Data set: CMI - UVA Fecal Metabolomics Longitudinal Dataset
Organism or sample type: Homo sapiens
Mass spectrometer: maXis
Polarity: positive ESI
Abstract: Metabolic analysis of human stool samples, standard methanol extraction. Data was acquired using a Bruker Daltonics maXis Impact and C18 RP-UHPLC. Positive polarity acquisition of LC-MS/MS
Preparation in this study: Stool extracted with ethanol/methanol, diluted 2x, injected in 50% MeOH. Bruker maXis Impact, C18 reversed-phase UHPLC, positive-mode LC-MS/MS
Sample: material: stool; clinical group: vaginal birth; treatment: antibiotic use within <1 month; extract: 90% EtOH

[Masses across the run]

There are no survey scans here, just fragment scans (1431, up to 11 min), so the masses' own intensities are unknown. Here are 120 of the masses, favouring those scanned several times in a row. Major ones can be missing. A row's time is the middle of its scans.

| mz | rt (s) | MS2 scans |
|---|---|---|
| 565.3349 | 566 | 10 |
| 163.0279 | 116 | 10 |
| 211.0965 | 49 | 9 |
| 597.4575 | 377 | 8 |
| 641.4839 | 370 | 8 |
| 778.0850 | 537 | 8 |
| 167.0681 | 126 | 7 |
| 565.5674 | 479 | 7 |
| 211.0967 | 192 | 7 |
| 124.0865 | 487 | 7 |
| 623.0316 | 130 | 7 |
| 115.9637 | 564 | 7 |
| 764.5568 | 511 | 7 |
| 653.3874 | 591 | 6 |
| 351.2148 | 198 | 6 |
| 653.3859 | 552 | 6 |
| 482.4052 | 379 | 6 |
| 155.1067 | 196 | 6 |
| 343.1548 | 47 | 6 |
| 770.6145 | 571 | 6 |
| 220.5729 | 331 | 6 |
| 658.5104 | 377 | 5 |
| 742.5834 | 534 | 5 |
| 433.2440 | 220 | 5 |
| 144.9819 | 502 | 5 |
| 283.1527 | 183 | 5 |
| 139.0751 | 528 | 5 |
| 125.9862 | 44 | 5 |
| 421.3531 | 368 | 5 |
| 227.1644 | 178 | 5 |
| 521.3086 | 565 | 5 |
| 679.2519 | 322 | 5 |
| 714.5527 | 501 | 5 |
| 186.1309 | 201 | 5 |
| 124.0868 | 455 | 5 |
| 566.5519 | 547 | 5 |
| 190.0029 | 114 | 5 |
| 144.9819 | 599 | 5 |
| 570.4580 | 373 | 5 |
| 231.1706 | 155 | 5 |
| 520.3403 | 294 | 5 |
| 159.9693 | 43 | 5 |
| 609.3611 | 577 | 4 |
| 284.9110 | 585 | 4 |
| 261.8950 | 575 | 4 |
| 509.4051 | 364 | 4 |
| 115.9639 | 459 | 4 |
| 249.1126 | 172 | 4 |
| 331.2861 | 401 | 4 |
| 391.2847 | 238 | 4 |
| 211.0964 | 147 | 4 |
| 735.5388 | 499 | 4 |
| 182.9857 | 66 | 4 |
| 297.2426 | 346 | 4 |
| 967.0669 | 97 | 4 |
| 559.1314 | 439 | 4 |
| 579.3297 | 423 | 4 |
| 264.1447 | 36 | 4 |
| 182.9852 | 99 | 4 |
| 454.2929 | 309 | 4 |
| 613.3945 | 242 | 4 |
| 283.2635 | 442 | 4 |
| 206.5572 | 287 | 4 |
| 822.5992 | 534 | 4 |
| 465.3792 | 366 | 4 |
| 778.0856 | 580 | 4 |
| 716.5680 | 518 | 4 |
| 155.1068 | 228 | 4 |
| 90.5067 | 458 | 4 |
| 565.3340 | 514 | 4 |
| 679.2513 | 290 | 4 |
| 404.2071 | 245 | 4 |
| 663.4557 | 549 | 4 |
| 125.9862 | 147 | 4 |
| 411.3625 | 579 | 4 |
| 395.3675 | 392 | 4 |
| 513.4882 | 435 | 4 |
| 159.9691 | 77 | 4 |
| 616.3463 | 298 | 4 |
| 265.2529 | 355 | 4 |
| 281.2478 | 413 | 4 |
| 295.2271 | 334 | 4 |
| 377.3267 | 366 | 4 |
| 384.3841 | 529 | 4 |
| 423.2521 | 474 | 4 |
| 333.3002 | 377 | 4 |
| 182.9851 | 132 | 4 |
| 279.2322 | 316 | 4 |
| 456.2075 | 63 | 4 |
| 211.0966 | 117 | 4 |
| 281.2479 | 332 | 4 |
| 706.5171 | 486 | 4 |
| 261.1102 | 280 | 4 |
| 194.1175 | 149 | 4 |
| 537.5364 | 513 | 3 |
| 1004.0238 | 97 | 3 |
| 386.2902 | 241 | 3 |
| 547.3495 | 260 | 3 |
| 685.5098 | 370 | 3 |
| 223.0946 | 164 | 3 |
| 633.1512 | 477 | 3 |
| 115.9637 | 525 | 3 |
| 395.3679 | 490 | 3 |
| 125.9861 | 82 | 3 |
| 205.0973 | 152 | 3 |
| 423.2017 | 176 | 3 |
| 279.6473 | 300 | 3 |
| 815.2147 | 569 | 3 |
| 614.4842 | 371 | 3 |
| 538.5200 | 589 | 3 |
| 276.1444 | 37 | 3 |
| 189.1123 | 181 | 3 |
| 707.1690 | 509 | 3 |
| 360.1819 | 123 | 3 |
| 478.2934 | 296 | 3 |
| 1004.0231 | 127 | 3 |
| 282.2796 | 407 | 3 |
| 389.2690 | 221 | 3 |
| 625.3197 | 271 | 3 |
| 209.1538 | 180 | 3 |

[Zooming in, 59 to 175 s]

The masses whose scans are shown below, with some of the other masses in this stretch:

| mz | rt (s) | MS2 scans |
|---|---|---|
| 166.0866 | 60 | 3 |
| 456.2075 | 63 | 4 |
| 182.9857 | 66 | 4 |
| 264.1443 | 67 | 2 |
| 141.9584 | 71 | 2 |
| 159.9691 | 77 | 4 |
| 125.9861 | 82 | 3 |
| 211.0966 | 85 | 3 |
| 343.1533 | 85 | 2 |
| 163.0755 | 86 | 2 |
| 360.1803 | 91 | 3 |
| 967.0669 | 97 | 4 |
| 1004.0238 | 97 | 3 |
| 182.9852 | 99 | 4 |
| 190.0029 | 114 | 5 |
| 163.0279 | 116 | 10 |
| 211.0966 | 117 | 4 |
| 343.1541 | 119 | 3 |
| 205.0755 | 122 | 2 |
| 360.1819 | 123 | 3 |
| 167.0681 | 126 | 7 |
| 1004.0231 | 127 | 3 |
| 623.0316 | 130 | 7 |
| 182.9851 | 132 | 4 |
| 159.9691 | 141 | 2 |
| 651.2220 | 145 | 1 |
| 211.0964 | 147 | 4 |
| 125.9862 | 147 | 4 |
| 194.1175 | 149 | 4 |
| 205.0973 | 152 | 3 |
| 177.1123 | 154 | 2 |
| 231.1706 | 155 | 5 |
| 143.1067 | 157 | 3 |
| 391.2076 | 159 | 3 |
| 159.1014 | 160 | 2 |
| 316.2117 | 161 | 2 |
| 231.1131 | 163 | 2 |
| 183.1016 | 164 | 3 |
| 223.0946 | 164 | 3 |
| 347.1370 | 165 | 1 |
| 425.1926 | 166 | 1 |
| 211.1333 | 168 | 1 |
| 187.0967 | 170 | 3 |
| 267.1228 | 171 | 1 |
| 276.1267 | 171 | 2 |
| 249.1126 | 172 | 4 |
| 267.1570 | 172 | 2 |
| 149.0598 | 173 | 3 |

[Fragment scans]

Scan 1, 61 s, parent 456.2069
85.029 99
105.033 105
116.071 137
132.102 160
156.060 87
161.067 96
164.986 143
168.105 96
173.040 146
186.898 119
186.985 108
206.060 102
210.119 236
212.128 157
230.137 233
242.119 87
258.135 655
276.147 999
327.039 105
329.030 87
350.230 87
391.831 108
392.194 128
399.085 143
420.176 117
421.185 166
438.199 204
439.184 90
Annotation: Ion formula probably C18H34NO12+. A better scan would help confirm this.

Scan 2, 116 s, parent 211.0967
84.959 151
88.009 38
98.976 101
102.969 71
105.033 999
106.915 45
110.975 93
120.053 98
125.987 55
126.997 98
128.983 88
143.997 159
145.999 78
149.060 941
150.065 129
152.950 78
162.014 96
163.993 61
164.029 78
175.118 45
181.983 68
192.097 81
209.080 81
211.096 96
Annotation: Ion C11H15O4+, likely [M+H]+ of C11H14O4; structure open.
Structure candidates for C11H14O4 [M+H]+, most likely first: 39% 2-(2-Hydroxyethoxy)ethyl benzoate, O=C(OCCOCCO)c1ccccc1 | 5% 2-(methoxymethoxy)ethyl benzoate, COCOCCOC(=O)c1ccccc1 | 56% none of these
Annotated peaks: 105.033 C7H5O+ | 149.060 C9H9O2+ | 211.096 C11H15O4+ precursor

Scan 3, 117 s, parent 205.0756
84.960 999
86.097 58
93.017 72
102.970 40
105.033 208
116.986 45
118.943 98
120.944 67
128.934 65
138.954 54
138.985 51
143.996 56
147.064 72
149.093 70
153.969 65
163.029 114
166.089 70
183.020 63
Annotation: Likely inorganic or metal-containing ion.

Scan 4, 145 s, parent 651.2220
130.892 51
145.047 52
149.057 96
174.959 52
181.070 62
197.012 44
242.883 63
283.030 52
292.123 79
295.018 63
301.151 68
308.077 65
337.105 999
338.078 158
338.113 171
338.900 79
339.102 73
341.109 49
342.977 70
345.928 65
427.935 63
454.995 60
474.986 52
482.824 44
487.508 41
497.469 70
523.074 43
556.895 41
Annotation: Ion formula probably C36H36NaO10+. A better scan would help confirm this.
Annotated peaks: 145.047 C4H10NaO4+ | 149.057 C7H10NaO2+ | 181.070 C6H13O6+ | 338.078 C19H14O6+• | 338.113 C18H19NaO5+•

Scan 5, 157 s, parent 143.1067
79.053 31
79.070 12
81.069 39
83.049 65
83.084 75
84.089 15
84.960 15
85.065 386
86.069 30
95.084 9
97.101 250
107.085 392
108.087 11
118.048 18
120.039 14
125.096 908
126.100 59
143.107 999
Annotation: Ion formula C8H15O2+; adduct and structure open.
Annotated peaks: 81.069 C6H9+ | 83.049 C5H7O+ | 85.065 C5H9O+ | 97.101 C7H13+ | 107.085 C8H11+ | 125.096 C8H13O+ | 143.107 C8H15O2+ precursor

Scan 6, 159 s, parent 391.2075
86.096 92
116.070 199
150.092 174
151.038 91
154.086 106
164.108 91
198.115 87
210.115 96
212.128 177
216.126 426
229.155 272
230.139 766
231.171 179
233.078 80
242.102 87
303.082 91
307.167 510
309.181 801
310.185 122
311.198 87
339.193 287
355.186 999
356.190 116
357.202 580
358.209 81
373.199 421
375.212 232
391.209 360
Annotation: Ion C17H31N2O8+, likely [M+H]+ of C17H30N2O8; structure open. Likely class: Carboxylic acids and derivatives.
Annotated peaks: 86.096 C5H12N+ | 116.070 C5H10NO2+ | 150.092 C9H12NO+ | 151.038 C8H7O3+ | 154.086 C8H12NO2+ | 164.108 C10H14NO+ | 212.128 C11H18NO3+ | 229.155 C11H21N2O3+ | 230.139 C11H20NO4+ | 231.171 C11H23N2O3+ | 242.102 C11H16NO5+ | 309.181 C16H25N2O4+ | 355.186 C17H27N2O6+ | 391.209 C17H31N2O8+ precursor

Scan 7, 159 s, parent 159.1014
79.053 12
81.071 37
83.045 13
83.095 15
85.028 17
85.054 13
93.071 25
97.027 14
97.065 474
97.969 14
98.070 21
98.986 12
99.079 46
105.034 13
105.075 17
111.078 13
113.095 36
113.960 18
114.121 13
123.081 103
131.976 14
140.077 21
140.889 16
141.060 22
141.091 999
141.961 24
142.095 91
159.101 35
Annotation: Ion C8H15O3+, likely [M+H]+ of C8H14O3; structure open.
Structure candidates for C8H14O3 [M+H]+, most likely first: 10% 7-keto-n-caprylic acid, CC(=O)CCCCCC(=O)O | 90% none of these
Annotated peaks: 97.065 C6H9O+ | 123.081 C8H11O+ | 141.091 C8H13O2+ | 159.101 C8H15O3+ precursor

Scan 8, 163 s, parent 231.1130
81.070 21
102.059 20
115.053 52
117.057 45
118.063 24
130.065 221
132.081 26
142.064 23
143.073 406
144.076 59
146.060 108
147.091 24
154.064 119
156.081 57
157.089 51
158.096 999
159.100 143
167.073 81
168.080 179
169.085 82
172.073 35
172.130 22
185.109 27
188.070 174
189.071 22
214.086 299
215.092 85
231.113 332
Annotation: [M+H]+, C13H14N2O2, CC1NC(C(=O)O)Cc2c1[nH]c1ccccc21, Tetrahydroharman-3-carboxylic acid [level 2]. Class: Harmala alkaloids.
Annotated peaks: 115.053 C9H7+ | 130.065 C9H8N+ indolylmethyl (quinolinium) | 132.081 C9H10N+ | 143.073 C10H9N+• | 146.060 C9H8NO+ | 154.064 C11H8N+ | 156.081 C11H10N+ | 158.096 C11H12N+ | 168.080 C12H10N+ | 188.070 C11H10NO2+ | 214.086 C13H12NO2+ | 231.113 C13H15N2O2+ precursor

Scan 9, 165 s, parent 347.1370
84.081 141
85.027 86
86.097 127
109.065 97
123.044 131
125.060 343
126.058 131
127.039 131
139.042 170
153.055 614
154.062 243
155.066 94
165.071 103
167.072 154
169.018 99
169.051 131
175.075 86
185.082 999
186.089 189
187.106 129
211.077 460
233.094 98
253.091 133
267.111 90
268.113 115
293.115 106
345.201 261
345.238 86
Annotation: Precursor loses C6H12O6 to 167.072. Fragments with one fitting formula: 127.039 C6H7O3+, 125.060 C7H9O2+, 123.044 C7H7O2+, 109.065 C7H9O+, 84.081 C5H10N+. No formula scored well. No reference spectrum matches.

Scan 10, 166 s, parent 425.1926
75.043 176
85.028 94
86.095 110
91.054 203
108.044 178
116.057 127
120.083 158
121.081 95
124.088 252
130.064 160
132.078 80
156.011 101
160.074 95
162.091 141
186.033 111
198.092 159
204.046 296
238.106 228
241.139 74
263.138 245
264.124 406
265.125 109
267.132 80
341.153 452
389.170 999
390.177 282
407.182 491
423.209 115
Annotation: Ion C20H29N2O8+, likely [M+H]+ of C20H28N2O8; structure open. Likely class: Carboxylic acids and derivatives.
Structure candidates for C20H28N2O8 [M+H]+, most likely first: 11% O=C(CNC(Cc1ccccc1)C(=O)N1CCCC1C(=O)O)C(O)C(O)C(O)CO (in silico) | 4% O=C(O)C1CCCN1C(=O)C(Cc1ccccc1)NCC1(O)OC(CO)C(O)C1O (in silico) | 85% none of these
Annotated peaks: 85.028 C4H5O2+ | 91.054 C7H7+ | 108.044 C6H6NO+ | 162.091 C10H12NO+ | 198.092 C13H12NO+ | 241.139 C8H21N2O6+ | 263.138 C14H19N2O3+ | 389.170 C20H25N2O6+ | 390.177 C20H26N2O6+• | 407.182 C20H27N2O7+

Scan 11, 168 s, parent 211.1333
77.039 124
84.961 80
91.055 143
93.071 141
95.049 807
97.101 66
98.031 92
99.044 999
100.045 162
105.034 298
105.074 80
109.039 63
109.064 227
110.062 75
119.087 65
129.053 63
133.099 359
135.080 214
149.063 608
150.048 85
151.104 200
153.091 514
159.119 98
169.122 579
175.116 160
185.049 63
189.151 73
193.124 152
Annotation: Ion C12H19O3+, likely [M+H]+ of C12H18O3; structure open.
Annotated peaks: 77.039 C6H5+ | 95.049 C6H7O+ | 97.101 C7H13+ | 99.044 C5H7O2+ | 105.034 C7H5O+ | 109.064 C7H9O+ | 135.080 C9H11O+ | 153.091 C9H13O2+ | 169.122 C10H17O2+

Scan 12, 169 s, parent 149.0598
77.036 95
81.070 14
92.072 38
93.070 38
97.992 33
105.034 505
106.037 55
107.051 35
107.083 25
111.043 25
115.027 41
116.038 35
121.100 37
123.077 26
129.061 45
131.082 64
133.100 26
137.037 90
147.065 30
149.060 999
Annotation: Ion C9H9O2+, likely [M+H]+ of C9H8O2; structure open.
Structure candidates for C9H8O2 [M+H]+, most likely first: 10% Cinnamic acid, O=C(O)C=Cc1ccccc1 | 6% Vinyl benzoate, C=COC(=O)c1ccccc1 | 84% none of these
Annotated peaks: 93.070 C7H9+ | 105.034 C7H5O+ | 149.060 C9H9O2+ precursor

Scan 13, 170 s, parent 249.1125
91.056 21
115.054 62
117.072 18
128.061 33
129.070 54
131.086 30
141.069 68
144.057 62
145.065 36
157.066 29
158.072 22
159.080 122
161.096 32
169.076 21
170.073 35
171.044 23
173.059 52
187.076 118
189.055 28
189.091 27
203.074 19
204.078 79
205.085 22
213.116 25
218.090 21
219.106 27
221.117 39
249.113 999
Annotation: Precursor loses CO to 221.117, C2H4O2 to 189.091. Fragments with one fitting formula: 169.076 C11H9N2+, 141.069 C11H9+, 131.086 C10H11+, 129.070 C10H9+, 115.054 C9H7+. No formula scored well. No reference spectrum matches.

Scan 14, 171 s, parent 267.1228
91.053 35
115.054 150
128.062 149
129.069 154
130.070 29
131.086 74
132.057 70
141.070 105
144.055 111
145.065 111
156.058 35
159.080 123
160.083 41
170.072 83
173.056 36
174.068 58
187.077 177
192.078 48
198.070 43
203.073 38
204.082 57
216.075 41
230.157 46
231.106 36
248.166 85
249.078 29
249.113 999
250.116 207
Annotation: Ion C14H19O5+, likely [M+H]+ of C14H18O5; structure open.
Annotated peaks: 115.054 C9H7+ | 128.062 C10H8+• | 129.069 C10H9+ | 131.086 C10H11+ | 141.070 C11H9+ | 145.065 C10H9O+ | 159.080 C11H11O+ | 249.113 C14H17O4+

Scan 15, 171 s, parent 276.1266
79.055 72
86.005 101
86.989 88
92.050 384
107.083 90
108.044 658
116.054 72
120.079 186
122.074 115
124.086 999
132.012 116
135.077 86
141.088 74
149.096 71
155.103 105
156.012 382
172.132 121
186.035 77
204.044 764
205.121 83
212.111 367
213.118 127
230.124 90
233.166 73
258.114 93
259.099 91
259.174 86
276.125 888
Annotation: Ion formula probably C12H22NO4S+. The call may need more than this one scan.
Structure candidates for C12H21NO4S [M+H]+, most likely first: 25% 2-(7-carboxyheptyl)-1,3-thiazolidine-4-carboxylic acid, O=C(O)CCCCCCCC1NC(C(=O)O)CS1 | 75% none of these
Annotated peaks: 86.005 C3H4NS+ | 86.989 C3H3OS+ | 92.050 C6H6N+ | 108.044 C6H6NO+ | 149.096 C10H13O+ | 172.132 C9H18NO2+ | 212.111 C11H18NOS+ | 259.099 C12H19O4S+ | 276.125 C12H22NO4S+ precursor

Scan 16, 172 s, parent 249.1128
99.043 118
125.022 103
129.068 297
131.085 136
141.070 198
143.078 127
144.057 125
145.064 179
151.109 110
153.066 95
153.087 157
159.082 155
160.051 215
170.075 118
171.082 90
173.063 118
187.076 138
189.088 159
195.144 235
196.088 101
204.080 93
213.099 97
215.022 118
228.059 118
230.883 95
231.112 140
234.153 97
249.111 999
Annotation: Ion formula probably C14H17O4+.

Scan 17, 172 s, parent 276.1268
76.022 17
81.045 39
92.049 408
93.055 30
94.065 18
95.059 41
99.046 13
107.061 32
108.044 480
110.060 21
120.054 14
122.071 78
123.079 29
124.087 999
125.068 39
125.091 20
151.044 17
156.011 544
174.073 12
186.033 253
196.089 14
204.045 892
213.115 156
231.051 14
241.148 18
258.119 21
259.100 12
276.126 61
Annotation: Fragments with one fitting formula: 124.087 C6H10N3+, 122.071 C6H8N3+, 92.049 C6H6N+. No formula scored well. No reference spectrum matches.

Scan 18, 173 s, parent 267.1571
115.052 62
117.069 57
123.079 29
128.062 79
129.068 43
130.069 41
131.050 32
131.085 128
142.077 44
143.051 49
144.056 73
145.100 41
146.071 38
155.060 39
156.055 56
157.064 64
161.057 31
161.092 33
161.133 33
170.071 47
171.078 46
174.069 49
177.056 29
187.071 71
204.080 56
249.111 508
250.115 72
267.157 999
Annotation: Fragments with one fitting formula: 146.071 C8H8N3+, 131.085 C10H11+. No formula scored well. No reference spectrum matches.

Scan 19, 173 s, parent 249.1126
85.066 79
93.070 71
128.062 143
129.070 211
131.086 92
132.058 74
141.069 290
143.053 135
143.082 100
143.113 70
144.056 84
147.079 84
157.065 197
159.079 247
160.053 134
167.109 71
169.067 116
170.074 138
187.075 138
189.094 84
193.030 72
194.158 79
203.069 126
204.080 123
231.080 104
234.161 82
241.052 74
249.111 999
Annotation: Ion formula probably C14H17O4+.

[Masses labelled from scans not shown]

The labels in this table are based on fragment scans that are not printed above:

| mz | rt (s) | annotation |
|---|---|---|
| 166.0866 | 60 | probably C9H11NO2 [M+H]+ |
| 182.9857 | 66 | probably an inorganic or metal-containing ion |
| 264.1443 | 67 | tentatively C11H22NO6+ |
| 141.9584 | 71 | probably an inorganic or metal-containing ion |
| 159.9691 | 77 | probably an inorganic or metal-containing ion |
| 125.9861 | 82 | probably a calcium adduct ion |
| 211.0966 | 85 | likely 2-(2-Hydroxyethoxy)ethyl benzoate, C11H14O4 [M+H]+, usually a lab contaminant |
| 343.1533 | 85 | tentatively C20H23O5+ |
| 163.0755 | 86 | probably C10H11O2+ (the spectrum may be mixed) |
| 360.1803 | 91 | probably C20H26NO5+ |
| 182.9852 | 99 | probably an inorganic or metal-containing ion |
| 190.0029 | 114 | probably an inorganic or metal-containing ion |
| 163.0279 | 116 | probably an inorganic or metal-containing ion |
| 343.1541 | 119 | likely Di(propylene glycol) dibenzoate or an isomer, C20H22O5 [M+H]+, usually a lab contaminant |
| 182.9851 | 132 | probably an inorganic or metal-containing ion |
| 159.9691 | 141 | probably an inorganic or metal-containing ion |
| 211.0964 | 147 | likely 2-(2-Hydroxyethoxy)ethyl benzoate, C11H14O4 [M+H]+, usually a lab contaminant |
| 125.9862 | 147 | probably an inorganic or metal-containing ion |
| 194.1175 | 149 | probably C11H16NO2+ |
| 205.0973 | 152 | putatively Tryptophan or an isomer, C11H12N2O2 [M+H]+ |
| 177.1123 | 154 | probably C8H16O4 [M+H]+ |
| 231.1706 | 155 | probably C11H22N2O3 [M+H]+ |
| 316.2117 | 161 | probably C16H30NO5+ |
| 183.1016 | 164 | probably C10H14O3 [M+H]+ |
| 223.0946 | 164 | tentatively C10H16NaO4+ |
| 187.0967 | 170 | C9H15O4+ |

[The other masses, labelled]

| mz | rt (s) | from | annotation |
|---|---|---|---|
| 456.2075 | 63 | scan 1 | tentatively C18H34NO12+ |
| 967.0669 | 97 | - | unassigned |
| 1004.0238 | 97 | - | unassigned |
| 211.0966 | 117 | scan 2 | probably C11H14O4 [M+H]+ |
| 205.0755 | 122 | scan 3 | probably an inorganic or metal-containing ion |
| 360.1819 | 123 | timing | probably [M+NH4]+ of the molecule that gives 343.1541 (likely Di(propylene glycol) dibenzoate or an isomer), usually a lab contaminant |
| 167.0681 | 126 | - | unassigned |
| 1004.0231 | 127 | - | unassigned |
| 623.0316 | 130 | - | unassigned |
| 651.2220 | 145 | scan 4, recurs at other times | tentatively C36H36NaO10+ (perhaps background, or a peak's tail) |
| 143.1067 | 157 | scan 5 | C8H15O2+ |
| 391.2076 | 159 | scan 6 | probably C17H30N2O8 [M+H]+ |
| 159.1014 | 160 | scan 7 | probably C8H14O3 [M+H]+ |
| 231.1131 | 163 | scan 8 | putatively Tetrahydroharman-3-carboxylic acid, C13H14N2O2 [M+H]+ |
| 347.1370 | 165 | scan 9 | unassigned |
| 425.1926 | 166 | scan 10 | probably C20H28N2O8 [M+H]+ |
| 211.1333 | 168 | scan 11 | probably C12H18O3 [M+H]+ |
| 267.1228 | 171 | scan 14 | probably C14H18O5 [M+H]+ |
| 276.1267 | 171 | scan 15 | tentatively C12H22NO4S+ |
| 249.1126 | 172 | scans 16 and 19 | tentatively C14H17O4+ |
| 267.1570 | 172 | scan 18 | unassigned |
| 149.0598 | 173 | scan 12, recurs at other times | probably C9H8O2 [M+H]+ (perhaps background, or a peak's tail) |

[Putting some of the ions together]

- At 119 s, 2 masses probably come from one molecule, likely Di(propylene glycol) dibenzoate or an isomer (C20H22O5), usually a lab contaminant: 343.1541 [M+H]+ and 360.1819 [M+NH4]+.